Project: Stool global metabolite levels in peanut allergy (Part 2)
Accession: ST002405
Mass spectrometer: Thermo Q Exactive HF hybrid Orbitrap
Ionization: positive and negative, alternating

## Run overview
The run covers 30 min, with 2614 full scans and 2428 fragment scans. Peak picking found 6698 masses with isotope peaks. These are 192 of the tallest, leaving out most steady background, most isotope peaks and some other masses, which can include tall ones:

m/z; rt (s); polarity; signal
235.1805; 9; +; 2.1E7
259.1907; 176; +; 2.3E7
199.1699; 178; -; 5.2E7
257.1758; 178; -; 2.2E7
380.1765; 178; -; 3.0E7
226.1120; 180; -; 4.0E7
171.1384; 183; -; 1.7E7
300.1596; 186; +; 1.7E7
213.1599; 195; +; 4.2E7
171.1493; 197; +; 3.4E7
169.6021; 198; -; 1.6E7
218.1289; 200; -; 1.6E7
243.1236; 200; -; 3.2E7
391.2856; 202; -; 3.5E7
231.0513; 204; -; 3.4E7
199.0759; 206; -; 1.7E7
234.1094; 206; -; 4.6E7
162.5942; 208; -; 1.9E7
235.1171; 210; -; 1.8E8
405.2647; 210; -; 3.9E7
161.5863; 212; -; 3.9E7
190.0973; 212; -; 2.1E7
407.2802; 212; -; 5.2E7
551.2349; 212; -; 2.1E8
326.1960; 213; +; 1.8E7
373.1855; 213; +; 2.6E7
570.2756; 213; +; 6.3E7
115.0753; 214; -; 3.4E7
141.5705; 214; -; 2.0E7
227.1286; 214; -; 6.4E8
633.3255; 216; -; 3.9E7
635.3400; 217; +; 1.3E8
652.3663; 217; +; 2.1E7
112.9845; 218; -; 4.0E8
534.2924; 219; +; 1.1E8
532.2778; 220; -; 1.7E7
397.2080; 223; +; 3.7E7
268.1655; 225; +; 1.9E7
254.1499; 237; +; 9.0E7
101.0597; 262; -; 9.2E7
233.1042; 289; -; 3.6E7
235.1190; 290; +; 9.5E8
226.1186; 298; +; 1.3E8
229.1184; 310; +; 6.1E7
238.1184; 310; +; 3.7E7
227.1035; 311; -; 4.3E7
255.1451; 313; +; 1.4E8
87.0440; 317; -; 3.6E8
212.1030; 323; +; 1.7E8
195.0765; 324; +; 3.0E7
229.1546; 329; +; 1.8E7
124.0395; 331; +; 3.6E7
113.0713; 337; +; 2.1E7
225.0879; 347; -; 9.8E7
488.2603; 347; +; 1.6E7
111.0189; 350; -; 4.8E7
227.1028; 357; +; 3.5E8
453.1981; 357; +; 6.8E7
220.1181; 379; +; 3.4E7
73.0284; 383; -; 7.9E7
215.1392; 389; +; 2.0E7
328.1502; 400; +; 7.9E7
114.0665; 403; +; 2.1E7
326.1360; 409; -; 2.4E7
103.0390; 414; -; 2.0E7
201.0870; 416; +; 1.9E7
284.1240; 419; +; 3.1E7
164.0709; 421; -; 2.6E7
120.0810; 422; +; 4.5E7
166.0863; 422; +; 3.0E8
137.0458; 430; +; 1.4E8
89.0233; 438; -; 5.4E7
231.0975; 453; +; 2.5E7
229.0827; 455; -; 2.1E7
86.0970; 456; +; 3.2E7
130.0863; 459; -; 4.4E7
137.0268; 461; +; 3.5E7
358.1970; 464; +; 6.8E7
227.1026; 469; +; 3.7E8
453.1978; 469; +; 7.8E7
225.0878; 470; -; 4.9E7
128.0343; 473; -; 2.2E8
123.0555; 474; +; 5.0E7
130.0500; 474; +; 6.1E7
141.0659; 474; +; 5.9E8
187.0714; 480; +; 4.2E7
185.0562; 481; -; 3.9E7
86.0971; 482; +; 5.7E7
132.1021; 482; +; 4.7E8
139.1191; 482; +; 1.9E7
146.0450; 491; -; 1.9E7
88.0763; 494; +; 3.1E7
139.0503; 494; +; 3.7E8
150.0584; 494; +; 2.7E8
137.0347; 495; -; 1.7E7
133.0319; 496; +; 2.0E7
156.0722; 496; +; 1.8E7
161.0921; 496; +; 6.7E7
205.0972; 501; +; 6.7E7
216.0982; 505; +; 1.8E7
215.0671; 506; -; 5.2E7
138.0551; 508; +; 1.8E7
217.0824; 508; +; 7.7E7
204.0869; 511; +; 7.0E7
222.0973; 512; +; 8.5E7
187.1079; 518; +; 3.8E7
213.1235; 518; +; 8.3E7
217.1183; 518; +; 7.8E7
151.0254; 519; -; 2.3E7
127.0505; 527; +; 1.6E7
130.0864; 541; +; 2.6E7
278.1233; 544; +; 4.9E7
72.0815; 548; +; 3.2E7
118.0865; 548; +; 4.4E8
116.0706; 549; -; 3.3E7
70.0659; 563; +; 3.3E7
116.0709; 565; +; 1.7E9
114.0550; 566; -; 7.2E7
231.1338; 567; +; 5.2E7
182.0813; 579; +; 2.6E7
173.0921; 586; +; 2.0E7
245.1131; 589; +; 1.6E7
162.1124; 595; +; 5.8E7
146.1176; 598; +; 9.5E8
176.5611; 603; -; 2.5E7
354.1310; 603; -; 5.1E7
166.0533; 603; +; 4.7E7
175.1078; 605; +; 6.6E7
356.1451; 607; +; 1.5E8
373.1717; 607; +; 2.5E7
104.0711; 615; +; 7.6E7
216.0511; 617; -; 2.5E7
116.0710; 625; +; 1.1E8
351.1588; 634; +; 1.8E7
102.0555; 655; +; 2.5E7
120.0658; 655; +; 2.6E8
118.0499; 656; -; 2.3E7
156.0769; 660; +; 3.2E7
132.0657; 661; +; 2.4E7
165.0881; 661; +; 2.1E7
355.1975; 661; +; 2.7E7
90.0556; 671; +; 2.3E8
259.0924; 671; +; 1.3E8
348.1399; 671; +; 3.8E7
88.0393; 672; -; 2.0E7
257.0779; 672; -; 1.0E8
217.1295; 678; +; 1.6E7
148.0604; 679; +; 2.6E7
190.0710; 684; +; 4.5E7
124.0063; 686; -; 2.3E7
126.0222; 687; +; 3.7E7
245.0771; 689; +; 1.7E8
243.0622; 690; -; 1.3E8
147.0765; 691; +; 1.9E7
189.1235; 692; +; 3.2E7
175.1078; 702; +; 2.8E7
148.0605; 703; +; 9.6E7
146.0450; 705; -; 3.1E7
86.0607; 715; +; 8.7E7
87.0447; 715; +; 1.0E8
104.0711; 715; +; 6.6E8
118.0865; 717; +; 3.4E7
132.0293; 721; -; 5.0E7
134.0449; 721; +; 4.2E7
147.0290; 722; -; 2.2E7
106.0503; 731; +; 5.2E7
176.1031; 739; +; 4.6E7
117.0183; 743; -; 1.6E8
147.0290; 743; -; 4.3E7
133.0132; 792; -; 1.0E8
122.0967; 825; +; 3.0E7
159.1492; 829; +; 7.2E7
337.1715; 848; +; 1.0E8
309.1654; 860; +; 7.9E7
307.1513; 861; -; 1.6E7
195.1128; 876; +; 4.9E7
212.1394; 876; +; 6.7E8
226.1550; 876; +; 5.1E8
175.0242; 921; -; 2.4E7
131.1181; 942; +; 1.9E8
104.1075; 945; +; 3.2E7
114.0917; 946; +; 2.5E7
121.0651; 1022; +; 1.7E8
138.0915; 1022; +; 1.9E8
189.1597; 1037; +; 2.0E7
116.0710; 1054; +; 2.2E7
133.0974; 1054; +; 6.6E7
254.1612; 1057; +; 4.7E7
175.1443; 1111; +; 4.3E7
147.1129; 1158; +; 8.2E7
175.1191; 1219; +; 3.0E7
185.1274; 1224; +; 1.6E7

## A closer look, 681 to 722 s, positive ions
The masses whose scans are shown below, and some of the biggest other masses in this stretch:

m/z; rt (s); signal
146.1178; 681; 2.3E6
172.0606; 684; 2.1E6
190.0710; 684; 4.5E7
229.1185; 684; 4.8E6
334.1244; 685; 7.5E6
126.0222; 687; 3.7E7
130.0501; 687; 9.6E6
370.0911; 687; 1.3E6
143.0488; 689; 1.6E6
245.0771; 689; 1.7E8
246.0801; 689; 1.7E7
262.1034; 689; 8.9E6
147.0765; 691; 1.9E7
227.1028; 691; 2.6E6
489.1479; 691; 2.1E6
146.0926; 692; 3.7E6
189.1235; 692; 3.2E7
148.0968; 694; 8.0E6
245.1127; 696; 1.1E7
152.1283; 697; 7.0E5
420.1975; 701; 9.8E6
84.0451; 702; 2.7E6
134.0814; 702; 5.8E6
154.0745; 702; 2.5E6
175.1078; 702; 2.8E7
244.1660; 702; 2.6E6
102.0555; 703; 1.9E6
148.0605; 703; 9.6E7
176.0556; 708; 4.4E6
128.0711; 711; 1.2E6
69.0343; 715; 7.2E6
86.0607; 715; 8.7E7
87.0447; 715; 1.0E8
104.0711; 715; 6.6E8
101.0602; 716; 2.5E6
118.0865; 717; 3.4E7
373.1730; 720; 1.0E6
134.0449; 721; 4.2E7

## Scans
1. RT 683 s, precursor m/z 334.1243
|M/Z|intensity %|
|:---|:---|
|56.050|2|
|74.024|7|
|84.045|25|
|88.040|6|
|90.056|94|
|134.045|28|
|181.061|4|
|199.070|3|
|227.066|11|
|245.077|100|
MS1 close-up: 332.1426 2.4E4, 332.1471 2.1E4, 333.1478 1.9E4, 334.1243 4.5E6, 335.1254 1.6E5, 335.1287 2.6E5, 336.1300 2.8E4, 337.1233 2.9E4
Likely formula C12H19N3O8 ([M+H]+, ion C12H20N3O8+).
Peak formulas, by exact mass:
- m/z 74.024 C2H4NO2+
- m/z 84.045 C4H6NO+
- m/z 88.040 C3H6NO2+
- m/z 90.056 C3H8NO2+
- m/z 134.045 C4H8NO4+
- m/z 227.066 C9H11N2O5+
- m/z 245.077 C9H13N2O6+ loss of C3H7NO2
Candidates for C12H19N3O8 [M+H]+, with the chance of each:
- Glu-Ala-Asp, CC(NC(=O)C(N)CCC(=O)O)C(=O)NC(CC(=O)O)C(=O)O, p=0.08
- Glu-Asp-Ala, CC(NC(=O)C(CC(=O)O)NC(=O)C(N)CCC(=O)O)C(=O)O, p=0.04
- other, p=0.88

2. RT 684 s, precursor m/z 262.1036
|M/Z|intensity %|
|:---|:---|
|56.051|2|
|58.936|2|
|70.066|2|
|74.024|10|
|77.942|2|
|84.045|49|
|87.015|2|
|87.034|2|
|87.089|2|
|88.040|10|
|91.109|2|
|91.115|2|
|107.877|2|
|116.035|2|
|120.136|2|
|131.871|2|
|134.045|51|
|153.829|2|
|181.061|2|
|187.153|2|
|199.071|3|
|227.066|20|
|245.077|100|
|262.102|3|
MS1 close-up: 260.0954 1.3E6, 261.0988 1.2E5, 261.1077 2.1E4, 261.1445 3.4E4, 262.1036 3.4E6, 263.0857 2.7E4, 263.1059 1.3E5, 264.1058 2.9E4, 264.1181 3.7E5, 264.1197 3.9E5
Likely formula C9H15N3O6 ([M+H]+, ion C9H16N3O6+).
Peak formulas, by exact mass:
- m/z 74.024 C2H4NO2+
- m/z 84.045 C4H6NO+
- m/z 88.040 C3H6NO2+
- m/z 134.045 C4H8NO4+
- m/z 227.066 C9H11N2O5+ loss of H2O + NH3
- m/z 245.077 C9H13N2O6+ loss of NH3
- m/z 262.102 C9H16N3O6+ (precursor)
Candidates, with the chance of each:
- Gln-Asp, NC(=O)CCC(N)C(=O)NC(CC(=O)O)C(=O)O as [M+H]+, p=0.37
- PyroGlu-Asp, O=C(O)CC(NC(=O)C1CCC(=O)N1)C(=O)O as [M+NH4]+, p=0.27
- other, p=0.36

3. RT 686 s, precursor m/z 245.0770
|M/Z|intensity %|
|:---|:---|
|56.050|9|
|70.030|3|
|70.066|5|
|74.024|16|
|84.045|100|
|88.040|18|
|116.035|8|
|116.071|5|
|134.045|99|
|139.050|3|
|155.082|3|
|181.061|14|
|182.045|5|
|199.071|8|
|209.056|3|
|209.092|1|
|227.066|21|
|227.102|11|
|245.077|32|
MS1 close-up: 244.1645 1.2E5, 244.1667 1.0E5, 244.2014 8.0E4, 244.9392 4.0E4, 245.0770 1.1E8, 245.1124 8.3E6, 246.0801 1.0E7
Comes out with scan 2, and the two masses fit one molecule, C9H15N3O6, as [M+H]+ there and [M+H-NH3]+ here. The ion is then C9H13N2O6+.
Peak formulas, by exact mass:
- m/z 56.050 C3H6N+
- m/z 70.066 C4H8N+
- m/z 74.024 C2H4NO2+
- m/z 84.045 C4H6NO+
- m/z 88.040 C3H6NO2+
- m/z 116.035 C4H6NO3+
- m/z 116.071 C5H10NO2+
- m/z 134.045 C4H8NO4+
- m/z 181.061 C8H9N2O3+ loss of CH2O2 + H2O
- m/z 182.045 C8H8NO4+ loss of CH5NO2
- m/z 199.071 C8H11N2O4+ loss of CH2O2
- m/z 227.066 C9H11N2O5+ loss of H2O
- m/z 245.077 C9H13N2O6+ (precursor)

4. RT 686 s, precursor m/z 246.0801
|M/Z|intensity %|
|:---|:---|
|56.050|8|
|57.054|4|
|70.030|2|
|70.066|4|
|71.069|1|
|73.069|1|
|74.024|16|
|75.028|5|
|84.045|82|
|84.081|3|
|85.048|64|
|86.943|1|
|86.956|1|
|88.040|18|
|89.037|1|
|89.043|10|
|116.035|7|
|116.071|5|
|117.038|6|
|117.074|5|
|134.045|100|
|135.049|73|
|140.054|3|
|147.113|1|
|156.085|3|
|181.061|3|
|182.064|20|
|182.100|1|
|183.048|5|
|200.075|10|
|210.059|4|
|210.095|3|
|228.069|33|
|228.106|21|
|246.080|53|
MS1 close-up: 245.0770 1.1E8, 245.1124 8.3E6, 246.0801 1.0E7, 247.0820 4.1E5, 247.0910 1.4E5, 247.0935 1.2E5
The ion is C9H13N2O6+. What was isolated is the M+1 isotope of that ion.

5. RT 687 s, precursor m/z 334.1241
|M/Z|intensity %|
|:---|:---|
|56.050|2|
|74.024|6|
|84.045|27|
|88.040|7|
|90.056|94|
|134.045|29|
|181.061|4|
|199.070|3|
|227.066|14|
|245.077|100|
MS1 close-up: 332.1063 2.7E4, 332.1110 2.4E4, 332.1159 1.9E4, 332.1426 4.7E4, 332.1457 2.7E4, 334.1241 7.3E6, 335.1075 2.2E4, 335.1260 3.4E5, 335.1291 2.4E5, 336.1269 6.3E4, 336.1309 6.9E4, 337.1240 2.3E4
Likely formula C12H19N3O8 ([M+H]+, ion C12H20N3O8+).
Peak formulas, by exact mass:
- m/z 74.024 C2H4NO2+
- m/z 84.045 C4H6NO+
- m/z 88.040 C3H6NO2+
- m/z 90.056 C3H8NO2+
- m/z 134.045 C4H8NO4+
- m/z 227.066 C9H11N2O5+
- m/z 245.077 C9H13N2O6+ loss of C3H7NO2
Candidates for C12H19N3O8 [M+H]+, with the chance of each:
- Glu-Ala-Asp, CC(NC(=O)C(N)CCC(=O)O)C(=O)NC(CC(=O)O)C(=O)O, p=0.08
- Glu-Asp-Ala, CC(NC(=O)C(CC(=O)O)NC(=O)C(N)CCC(=O)O)C(=O)O, p=0.04
- other, p=0.88

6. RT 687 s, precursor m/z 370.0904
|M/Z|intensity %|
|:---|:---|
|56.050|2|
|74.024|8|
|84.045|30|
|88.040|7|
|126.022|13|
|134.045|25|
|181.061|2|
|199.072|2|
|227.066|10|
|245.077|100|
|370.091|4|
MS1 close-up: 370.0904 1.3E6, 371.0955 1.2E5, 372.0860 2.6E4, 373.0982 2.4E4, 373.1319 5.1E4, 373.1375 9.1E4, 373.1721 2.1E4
Fragments with one fitting formula: 88.040 C3H6NO2+, 84.045 C4H6NO+, 74.024 C2H4NO2+.

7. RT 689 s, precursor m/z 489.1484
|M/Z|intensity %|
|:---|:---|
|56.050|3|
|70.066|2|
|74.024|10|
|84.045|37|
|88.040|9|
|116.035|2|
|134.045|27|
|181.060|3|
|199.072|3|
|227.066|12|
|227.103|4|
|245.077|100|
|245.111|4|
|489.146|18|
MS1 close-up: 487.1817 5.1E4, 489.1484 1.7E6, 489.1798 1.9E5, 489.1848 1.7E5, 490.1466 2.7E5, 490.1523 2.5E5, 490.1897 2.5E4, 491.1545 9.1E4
[2M+H]+ of C9H12N2O6; a weak lead is PyroGlu-Asp, O=C(O)CC(NC(=O)C1CCC(=O)N1)C(=O)O or something close to it. This ion alone may not settle the call.
Peak formulas, by exact mass:
- m/z 74.024 C2H4NO2+
- m/z 84.045 C4H6NO+
- m/z 88.040 C3H6NO2+
- m/z 134.045 C4H8NO4+
- m/z 227.066 C9H11N2O5+
- m/z 227.103 C10H15N2O4+
- m/z 245.077 C9H13N2O6+
- m/z 489.146 C18H25N4O12+ (precursor)

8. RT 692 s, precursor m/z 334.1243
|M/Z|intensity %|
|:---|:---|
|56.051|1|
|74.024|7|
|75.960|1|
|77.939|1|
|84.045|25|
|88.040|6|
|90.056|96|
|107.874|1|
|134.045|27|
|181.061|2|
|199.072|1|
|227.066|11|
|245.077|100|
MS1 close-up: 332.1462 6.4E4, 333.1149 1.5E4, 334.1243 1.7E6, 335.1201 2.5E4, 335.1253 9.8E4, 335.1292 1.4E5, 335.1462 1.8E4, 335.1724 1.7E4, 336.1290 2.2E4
Likely formula C12H19N3O8 ([M+H]+, ion C12H20N3O8+).
Peak formulas, by exact mass:
- m/z 74.024 C2H4NO2+
- m/z 84.045 C4H6NO+
- m/z 88.040 C3H6NO2+
- m/z 90.056 C3H8NO2+
- m/z 134.045 C4H8NO4+
- m/z 227.066 C9H11N2O5+
- m/z 245.077 C9H13N2O6+ loss of C3H7NO2
Candidates for C12H19N3O8 [M+H]+, with the chance of each:
- Glu-Ala-Asp, CC(NC(=O)C(N)CCC(=O)O)C(=O)NC(CC(=O)O)C(=O)O, p=0.08
- Glu-Asp-Ala, CC(NC(=O)C(CC(=O)O)NC(=O)C(N)CCC(=O)O)C(=O)O, p=0.04
- other, p=0.88

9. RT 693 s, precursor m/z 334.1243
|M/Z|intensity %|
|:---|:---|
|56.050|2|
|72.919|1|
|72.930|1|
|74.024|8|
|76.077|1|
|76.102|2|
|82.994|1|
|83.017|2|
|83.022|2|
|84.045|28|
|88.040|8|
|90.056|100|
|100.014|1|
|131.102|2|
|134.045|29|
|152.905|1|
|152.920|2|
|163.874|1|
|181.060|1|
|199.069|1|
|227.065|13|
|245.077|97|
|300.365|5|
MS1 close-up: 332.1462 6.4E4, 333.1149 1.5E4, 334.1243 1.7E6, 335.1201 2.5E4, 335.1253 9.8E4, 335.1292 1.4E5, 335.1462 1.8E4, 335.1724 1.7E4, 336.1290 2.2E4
Likely formula C12H19N3O8 ([M+H]+, ion C12H20N3O8+).
Peak formulas, by exact mass:
- m/z 74.024 C2H4NO2+
- m/z 84.045 C4H6NO+
- m/z 88.040 C3H6NO2+
- m/z 90.056 C3H8NO2+
- m/z 134.045 C4H8NO4+
- m/z 245.077 C9H13N2O6+ loss of C3H7NO2
Candidates for C12H19N3O8 [M+H]+, with the chance of each:
- Glu-Ala-Asp, CC(NC(=O)C(N)CCC(=O)O)C(=O)NC(CC(=O)O)C(=O)O, p=0.08
- Glu-Asp-Ala, CC(NC(=O)C(CC(=O)O)NC(=O)C(N)CCC(=O)O)C(=O)O, p=0.04
- other, p=0.88

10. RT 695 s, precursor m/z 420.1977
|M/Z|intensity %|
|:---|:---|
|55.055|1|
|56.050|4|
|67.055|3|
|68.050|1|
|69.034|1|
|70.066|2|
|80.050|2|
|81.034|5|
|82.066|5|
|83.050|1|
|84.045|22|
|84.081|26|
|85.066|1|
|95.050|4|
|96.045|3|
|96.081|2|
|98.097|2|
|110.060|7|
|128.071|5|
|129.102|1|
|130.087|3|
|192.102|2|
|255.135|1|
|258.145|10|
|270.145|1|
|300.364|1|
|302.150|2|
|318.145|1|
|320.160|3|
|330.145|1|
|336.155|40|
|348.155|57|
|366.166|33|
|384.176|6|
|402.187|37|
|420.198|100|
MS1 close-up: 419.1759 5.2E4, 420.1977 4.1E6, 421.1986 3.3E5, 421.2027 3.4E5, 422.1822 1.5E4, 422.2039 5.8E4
Best ion formula, uncertain: C17H30N3O9+.
Peak formulas, by exact mass:
- m/z 56.050 C3H6N+
- m/z 67.055 C5H7+
- m/z 81.034 C5H5O+
- m/z 82.066 C5H8N+
- m/z 84.045 C4H6NO+
- m/z 84.081 C5H10N+
- m/z 95.050 C6H7O+
- m/z 96.045 C5H6NO+
- m/z 110.060 C6H8NO+
- m/z 128.071 C6H10NO2+
- m/z 130.087 C6H12NO2+
- m/z 192.102 C11H14NO2+
- m/z 258.145 C11H20N3O4+
- m/z 302.150 C16H20N3O3+
- m/z 320.160 C16H22N3O4+
- m/z 336.155 C16H22N3O5+
- m/z 348.155 C17H22N3O5+
- m/z 366.166 C17H24N3O6+ loss of 3 H2O
- m/z 384.176 C17H26N3O7+ loss of 2 H2O
- m/z 402.187 C17H28N3O8+ loss of H2O
- m/z 420.198 C17H30N3O9+ (precursor)
Candidates for C17H29N3O9 [M+H]+, with the chance of each:
- O=C1CCC(C(=O)NC(CCCCNCC(=O)C(O)C(O)C(O)CO)C(=O)O)N1 (in silico), p=0.15
- other, p=0.85

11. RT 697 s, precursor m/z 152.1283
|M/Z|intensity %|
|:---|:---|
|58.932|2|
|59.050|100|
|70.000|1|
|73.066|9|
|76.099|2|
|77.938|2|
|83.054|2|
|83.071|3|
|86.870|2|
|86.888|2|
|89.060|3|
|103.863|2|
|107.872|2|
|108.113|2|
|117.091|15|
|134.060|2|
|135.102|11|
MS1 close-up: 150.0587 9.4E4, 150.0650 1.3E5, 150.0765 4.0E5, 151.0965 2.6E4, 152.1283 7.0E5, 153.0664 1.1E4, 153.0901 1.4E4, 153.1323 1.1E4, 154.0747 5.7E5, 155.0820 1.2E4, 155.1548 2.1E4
Best ion formula, uncertain: C6H18NO3+. This spectrum alone may not be enough to confirm it.
Peak formulas, by exact mass:
- m/z 59.050 C3H7O+
- m/z 73.066 C4H9O+
- m/z 117.091 C6H13O2+ loss of H2O + NH3
- m/z 135.102 C6H15O3+ loss of NH3

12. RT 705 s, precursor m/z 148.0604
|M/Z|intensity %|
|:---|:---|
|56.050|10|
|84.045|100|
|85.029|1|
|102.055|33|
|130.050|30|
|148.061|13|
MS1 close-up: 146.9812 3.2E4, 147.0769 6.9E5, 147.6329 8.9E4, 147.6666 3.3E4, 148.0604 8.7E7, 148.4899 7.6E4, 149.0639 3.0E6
glutamic acid, C5H9NO4, [M+H]+, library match (level 2). SMILES NC(CCC(=O)O)C(=O)O. Class: Carboxylic acids and derivatives.
Peak formulas, by exact mass:
- m/z 56.050 C3H6N+ loss of C2H4O4
- m/z 84.045 C4H6NO+ loss of CH2O2 + H2O
- m/z 85.029 C4H5O2+ loss of CH5NO2
- m/z 102.055 C4H8NO2+ loss of CH2O2
- m/z 130.050 C5H8NO3+ loss of H2O
- m/z 148.061 C5H10NO4+ (precursor)

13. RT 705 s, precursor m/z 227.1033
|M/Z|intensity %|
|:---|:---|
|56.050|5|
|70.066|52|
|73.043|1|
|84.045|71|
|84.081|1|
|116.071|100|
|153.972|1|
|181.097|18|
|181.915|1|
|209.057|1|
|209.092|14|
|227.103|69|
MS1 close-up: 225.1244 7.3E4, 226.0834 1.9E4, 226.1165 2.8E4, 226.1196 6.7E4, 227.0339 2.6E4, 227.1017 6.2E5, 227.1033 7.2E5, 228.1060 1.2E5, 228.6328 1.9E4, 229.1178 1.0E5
[M+H]+, C10H14N2O4, C(=O)(C1CCC(=O)N1)N1CCCC1C(=O)O, PyroGlu-Pro [level 2]. (Organic acids and derivatives > Carboxylic acids and derivatives).
Peak formulas, by exact mass:
- m/z 56.050 C3H6N+
- m/z 70.066 C4H8N+ pyrrolinium (proline/pyrrolidine immonium)
- m/z 84.045 C4H6NO+ (*C1CCC(=O)N1)
- m/z 84.081 C5H10N+
- m/z 116.071 C5H10NO2+
- m/z 181.097 C9H13N2O2+ loss of CH2O2
- m/z 209.092 C10H13N2O3+ loss of H2O
- m/z 227.103 C10H15N2O4+ (precursor)

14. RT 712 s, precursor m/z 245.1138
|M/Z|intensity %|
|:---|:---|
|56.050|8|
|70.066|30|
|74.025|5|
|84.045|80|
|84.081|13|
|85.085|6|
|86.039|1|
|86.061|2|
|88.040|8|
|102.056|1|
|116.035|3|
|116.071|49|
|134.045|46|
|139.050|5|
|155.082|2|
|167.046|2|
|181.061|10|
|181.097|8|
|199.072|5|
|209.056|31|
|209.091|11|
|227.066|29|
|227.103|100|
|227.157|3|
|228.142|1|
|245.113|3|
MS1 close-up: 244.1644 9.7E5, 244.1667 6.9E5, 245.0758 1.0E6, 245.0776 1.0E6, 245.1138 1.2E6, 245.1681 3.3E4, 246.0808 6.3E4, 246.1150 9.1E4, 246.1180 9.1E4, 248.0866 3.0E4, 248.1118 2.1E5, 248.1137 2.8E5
Likely formula C10H16N2O5 ([M+H]+, ion C10H17N2O5+). Class: Carboxylic acids and derivatives.
Peak formulas, by exact mass:
- m/z 56.050 C3H6N+
- m/z 70.066 C4H8N+
- m/z 74.025 C2H4NO2+
- m/z 84.045 C4H6NO+
- m/z 84.081 C5H10N+
- m/z 88.040 C3H6NO2+
- m/z 116.071 C5H10NO2+
- m/z 134.045 C4H8NO4+
- m/z 139.050 C6H7N2O2+
- m/z 181.061 C8H9N2O3+
- m/z 181.097 C9H13N2O2+ loss of CH2O2 + H2O
- m/z 199.072 C8H11N2O4+ loss of C2H6O
- m/z 227.103 C10H15N2O4+ loss of H2O
- m/z 245.113 C10H17N2O5+ (precursor)
Candidates for C10H16N2O5 [M+H]+, with the chance of each:
- Glu-Pro, NC(CCC(=O)O)C(=O)N1CCCC1C(=O)O, p=0.17
- other, p=0.83

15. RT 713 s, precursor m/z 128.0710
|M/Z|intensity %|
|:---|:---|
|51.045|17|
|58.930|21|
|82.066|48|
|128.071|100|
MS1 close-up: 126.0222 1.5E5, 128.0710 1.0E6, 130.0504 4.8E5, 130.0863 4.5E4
Best ion formula, uncertain: C6H10NO2+. Class: Carboxylic acids and derivatives.
Peak formulas, by exact mass:
- m/z 82.066 C5H8N+ loss of CH2O2
- m/z 128.071 C6H10NO2+ (precursor)
Candidates for C6H9NO2 [M+H]+, with the chance of each:
- 2,3,4,5-tetrahydropyridine-2-carboxylic acid, O=C(O)C1CCCC=N1, p=0.10
- 4-Methylene-proline, C=C1CNC(C(=O)O)C1, p=0.03
- other, p=0.87

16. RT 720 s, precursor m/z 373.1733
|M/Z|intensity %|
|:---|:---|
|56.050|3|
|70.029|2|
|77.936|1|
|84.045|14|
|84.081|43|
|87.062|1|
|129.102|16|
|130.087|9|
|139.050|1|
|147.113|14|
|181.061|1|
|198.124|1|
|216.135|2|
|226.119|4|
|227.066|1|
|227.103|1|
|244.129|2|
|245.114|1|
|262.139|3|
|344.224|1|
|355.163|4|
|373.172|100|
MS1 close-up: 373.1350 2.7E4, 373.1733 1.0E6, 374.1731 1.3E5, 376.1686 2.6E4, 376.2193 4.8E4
[M+H]+ of C15H24N4O7; a weak lead is PyroGlu-Asp-Lys, NCCCCC(NC(=O)C(CC(=O)O)NC(=O)C1CCC(=O)N1)C(=O)O or something close to it.
Peak formulas, by exact mass:
- m/z 56.050 C3H6N+
- m/z 84.045 C4H6NO+
- m/z 84.081 C5H10N+
- m/z 129.102 C6H13N2O+
- m/z 130.087 C6H12NO2+
- m/z 147.113 C6H15N2O2+
- m/z 216.135 C9H18N3O3+
- m/z 226.119 C10H16N3O3+
- m/z 244.129 C10H18N3O4+
- m/z 262.139 C10H20N3O5+
- m/z 355.163 C15H23N4O6+ loss of H2O
- m/z 373.172 C15H25N4O7+ (precursor)
Candidates, with the chance of each:
- PyroGlu-Asp-Lys, NCCCCC(NC(=O)C(CC(=O)O)NC(=O)C1CCC(=O)N1)C(=O)O as [M+H]+, p=0.33
- Glu-Asp-Lys, NCCCCC(NC(=O)C(CC(=O)O)NC(=O)C(N)CCC(=O)O)C(=O)O as [M+H-H2O]+, p=0.03
- other, p=0.64

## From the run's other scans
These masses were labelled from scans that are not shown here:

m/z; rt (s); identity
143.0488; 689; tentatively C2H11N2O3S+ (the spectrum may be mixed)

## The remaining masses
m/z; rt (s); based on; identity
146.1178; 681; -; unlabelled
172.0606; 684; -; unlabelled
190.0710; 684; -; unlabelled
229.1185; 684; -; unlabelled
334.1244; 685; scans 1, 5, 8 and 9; probably C12H19N3O8 [M+H]+
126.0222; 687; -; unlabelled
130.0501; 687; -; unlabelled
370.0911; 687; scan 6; unlabelled
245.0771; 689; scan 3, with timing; probably [M+H]+ of the molecule that gives 489.1479 (tentatively PyroGlu-Asp or an isomer)
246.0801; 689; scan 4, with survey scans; probably an isotope peak of 245.0771
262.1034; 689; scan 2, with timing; probably [M+NH4]+ of the molecule that gives 489.1479 (tentatively PyroGlu-Asp or an isomer)
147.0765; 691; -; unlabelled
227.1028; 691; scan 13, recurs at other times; putatively PyroGlu-Pro, C10H14N2O4 [M+H]+ (perhaps background, or a peak's tail)
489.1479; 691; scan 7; tentatively PyroGlu-Asp or an isomer, C9H12N2O6 [2M+H]+
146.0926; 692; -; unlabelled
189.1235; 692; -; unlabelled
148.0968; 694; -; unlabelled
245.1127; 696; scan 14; probably C10H16N2O5 [M+H]+
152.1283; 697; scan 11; tentatively C6H18NO3+
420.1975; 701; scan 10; tentatively C17H30N3O9+
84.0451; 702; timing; probably an in-source fragment of the molecule that gives 148.0605 (putatively glutamic acid)
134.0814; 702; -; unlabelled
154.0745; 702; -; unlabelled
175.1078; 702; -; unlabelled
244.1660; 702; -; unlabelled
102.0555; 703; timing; probably an in-source fragment of the molecule that gives 148.0605 (putatively glutamic acid)
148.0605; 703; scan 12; putatively glutamic acid, C5H9NO4 [M+H]+
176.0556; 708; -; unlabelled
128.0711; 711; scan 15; tentatively C6H10NO2+
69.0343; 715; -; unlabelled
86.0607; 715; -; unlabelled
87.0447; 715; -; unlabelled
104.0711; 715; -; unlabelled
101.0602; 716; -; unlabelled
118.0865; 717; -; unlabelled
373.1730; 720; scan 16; tentatively PyroGlu-Asp-Lys or an isomer, C15H24N4O7 [M+H]+
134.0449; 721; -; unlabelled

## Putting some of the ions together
- At 691 s, 3 masses probably come from one molecule, tentatively PyroGlu-Asp or an isomer (C9H12N2O6): 489.1479 [2M+H]+, 245.0771 [M+H]+ and 262.1034 [M+NH4]+.
- At 703 s, 3 masses probably come from one molecule, putatively glutamic acid (C5H9NO4): 148.0605 [M+H]+, 84.0451 fragment and 102.0555 fragment.